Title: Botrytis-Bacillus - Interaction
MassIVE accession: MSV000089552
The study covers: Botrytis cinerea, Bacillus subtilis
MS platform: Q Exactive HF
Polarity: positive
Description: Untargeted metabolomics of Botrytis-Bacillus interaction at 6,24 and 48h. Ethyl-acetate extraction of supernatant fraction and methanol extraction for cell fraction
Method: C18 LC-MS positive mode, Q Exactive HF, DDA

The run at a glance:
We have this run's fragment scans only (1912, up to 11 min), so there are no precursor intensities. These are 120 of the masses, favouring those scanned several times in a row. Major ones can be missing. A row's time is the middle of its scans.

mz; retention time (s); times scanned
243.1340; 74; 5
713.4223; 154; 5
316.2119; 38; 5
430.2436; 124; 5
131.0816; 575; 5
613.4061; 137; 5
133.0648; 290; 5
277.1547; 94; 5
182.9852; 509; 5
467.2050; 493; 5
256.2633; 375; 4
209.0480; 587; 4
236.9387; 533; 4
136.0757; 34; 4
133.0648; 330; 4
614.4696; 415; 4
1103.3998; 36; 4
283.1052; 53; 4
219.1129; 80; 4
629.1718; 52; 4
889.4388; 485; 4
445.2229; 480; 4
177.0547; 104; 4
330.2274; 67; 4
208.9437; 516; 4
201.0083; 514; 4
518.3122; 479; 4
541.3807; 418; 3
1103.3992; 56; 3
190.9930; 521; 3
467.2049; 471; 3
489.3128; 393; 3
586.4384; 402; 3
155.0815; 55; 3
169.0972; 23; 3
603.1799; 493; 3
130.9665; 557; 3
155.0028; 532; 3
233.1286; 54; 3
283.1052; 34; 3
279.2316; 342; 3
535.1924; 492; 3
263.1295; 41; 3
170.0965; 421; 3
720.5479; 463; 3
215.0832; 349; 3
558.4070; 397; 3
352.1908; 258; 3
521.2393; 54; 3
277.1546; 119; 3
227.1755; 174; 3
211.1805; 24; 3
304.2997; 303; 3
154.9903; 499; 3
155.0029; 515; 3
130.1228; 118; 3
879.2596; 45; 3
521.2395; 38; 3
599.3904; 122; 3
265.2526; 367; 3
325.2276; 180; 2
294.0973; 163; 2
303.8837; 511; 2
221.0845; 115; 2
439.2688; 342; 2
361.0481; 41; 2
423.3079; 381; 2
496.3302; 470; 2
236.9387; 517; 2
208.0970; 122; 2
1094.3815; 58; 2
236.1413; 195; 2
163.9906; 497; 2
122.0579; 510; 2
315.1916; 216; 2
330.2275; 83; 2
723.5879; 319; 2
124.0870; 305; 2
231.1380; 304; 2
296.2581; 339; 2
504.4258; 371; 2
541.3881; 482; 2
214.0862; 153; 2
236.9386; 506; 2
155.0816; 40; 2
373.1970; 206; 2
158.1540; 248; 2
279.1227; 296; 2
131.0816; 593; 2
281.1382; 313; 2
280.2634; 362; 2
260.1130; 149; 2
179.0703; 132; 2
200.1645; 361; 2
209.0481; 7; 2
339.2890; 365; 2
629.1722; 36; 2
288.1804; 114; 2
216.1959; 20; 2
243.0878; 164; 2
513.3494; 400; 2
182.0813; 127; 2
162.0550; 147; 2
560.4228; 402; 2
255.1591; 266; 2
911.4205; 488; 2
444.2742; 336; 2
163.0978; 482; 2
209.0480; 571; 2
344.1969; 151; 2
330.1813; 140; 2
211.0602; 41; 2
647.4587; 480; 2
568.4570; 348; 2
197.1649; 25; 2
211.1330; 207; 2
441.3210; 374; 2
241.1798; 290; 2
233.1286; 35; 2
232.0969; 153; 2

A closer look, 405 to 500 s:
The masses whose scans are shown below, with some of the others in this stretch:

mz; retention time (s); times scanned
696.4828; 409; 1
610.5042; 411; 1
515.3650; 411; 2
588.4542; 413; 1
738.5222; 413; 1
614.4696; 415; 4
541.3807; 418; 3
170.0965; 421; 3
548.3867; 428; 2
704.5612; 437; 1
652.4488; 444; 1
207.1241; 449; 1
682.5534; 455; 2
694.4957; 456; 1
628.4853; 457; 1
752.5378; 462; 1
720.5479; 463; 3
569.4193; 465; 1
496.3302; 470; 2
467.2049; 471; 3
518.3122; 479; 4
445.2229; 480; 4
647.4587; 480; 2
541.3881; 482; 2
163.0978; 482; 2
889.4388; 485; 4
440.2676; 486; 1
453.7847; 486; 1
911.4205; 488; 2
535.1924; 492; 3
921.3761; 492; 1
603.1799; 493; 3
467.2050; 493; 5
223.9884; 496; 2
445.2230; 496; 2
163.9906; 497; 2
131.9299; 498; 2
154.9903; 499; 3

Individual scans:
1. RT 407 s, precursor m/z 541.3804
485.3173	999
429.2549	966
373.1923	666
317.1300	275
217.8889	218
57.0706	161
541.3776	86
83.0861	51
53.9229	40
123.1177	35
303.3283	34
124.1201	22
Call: Ion formula probably C34H54O3P+.

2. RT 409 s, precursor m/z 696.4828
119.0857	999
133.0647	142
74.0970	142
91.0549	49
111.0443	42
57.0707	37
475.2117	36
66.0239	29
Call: Small ions: 133.0647 C9H9O+, 119.0857 C9H11+, 74.0970 C4H12N+. Candidate ion formulas, none certain: C42H66NO7+, score 0.36. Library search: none.

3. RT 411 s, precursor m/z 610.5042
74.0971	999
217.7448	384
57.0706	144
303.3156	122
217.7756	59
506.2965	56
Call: Ion formula probably C36H68NO6+.
Peaks: m/z 57.0706 C4H9+; m/z 74.0971 C4H12N+

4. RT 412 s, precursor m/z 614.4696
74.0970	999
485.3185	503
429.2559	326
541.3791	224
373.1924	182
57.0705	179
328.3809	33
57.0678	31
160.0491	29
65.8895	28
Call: Small ions: 74.0970 C4H12N+, 57.0705 C4H9+. Formula: undetermined. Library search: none.

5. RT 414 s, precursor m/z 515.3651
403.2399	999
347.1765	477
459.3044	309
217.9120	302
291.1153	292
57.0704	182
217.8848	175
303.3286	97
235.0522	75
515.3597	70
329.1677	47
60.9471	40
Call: C32H52O3P+; most likely C32H51O3P as [M+H]+. No structure assigned. Likely class: Benzene and substituted derivatives.
Ranked candidates for C32H51O3P [M+H]+: Irgafos 38, CCOP(Oc1c(C)cc(C(C)(C)C)cc1C(C)(C)C)Oc1c(C)cc(C(C)(C)C)cc1C(C)(C)C (0.21); CCCCOP(Oc1ccc(C(C)(C)C)cc1C(C)(C)C)Oc1ccc(C(C)(C)C)cc1C(C)(C)C (in silico) (0.07); tert-butyl bis(2,4-ditert-butylphenyl) phosphite, CC(C)(C)OP(Oc1ccc(C(C)(C)C)cc1C(C)(C)C)Oc1ccc(C(C)(C)C)cc1C(C)(C)C (0.07); other (0.65)
Peaks: m/z 57.0704 C4H9+; m/z 235.0522 C12H12O3P+; m/z 291.1153 C16H20O3P+; m/z 403.2399 C24H36O3P+; m/z 459.3044 C28H44O3P+ loss of C4H8

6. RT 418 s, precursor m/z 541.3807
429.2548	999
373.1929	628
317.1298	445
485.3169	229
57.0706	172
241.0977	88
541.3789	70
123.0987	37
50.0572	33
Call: Ion formula probably C34H54O3P+.

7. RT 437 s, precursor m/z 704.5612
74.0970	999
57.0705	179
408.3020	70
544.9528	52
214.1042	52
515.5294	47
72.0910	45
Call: Small ions: 74.0970 C4H12N+, 57.0705 C4H9+. Formula: undetermined. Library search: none.

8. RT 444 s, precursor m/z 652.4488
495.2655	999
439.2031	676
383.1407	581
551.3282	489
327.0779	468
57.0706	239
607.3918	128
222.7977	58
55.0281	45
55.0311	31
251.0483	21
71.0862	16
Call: Neutral losses: C2H7N to 607.3918. Candidate ion formulas, none certain: C40H63NO4P+, score 0.31. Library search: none.

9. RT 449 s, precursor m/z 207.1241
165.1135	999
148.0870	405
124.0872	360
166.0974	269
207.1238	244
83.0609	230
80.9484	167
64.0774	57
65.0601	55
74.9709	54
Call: C10H15N4O+; most likely C10H14N4O as [M+H]+. No structure assigned.
Peaks: m/z 83.0609 C4H7N2+; m/z 124.0872 C6H10N3+ loss of C4H5NO; m/z 148.0870 C8H10N3+ loss of C2H5NO; m/z 165.1135 C8H13N4+ loss of C2H2O; m/z 166.0974 C8H12N3O+ loss of C2H3N; m/z 207.1238 C10H15N4O+ precursor

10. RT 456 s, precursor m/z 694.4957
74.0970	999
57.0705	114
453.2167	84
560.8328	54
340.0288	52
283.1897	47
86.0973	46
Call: Small ions: 74.0970 C4H12N+, 57.0705 C4H9+. Formula: undetermined. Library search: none.

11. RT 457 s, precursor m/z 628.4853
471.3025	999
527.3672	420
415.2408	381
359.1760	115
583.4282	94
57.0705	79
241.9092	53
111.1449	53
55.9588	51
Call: Small ions: 57.0705 C4H9+. Candidate ion formulas, none certain: C39H67NO3P+, score 0.15. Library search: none.

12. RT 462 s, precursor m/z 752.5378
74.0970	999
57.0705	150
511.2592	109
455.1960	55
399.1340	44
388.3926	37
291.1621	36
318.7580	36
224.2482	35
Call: Small ions: 74.0970 C4H12N+, 57.0705 C4H9+. Formula: undetermined. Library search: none.

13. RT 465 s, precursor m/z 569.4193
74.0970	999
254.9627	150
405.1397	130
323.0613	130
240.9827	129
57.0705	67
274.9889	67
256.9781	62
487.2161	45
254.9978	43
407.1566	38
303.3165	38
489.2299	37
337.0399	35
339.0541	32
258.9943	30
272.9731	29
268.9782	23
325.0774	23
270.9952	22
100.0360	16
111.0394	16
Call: Small ions: 74.0970 C4H12N+, 57.0705 C4H9+. Formula: undetermined. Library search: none.

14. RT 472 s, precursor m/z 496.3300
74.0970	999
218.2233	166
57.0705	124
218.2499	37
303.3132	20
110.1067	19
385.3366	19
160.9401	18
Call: Small ions: 74.0970 C4H12N+, 57.0705 C4H9+. Formula: undetermined. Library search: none.

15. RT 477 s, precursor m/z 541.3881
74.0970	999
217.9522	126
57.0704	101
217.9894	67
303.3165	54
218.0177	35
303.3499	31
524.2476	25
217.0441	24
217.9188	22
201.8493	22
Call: Small ions: 74.0970 C4H12N+, 57.0704 C4H9+. Formula: undetermined. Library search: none.

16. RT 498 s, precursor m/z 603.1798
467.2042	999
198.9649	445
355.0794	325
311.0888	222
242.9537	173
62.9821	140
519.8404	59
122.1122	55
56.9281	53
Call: Candidate ion formulas, none certain: C21H36N2O16P+, score 0.20. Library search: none.

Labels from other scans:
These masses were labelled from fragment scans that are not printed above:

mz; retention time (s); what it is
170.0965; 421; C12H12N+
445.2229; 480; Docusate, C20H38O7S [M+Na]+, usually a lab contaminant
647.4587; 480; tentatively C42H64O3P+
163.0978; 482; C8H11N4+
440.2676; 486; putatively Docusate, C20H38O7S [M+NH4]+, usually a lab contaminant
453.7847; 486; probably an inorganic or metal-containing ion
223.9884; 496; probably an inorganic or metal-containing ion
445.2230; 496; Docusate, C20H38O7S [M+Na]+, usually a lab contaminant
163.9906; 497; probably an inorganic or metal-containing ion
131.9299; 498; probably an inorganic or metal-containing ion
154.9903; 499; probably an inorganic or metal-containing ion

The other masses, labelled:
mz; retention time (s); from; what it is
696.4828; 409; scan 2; unknown
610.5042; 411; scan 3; tentatively C36H68NO6+
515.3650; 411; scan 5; probably C32H51O3P [M+H]+
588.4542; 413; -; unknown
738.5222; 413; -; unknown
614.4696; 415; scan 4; unknown
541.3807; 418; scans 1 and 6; tentatively C34H54O3P+
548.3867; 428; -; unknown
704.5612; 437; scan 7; unknown
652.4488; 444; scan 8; unknown
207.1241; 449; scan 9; probably C10H14N4O [M+H]+
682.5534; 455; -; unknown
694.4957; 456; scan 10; unknown
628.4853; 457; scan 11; unknown
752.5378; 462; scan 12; unknown
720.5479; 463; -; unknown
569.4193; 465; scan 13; unknown
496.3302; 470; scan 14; unknown
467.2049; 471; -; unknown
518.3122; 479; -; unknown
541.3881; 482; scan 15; unknown
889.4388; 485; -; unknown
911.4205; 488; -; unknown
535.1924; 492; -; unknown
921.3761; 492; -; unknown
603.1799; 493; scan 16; unknown
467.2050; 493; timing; probably [M+2Na-H]+ of the molecule that gives 445.2230 (Docusate), usually a lab contaminant

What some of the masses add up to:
- At 496 s, 2 masses probably come from one molecule, Docusate (C20H38O7S), usually a lab contaminant: 445.2230 [M+Na]+ and 467.2050 [M+2Na-H]+.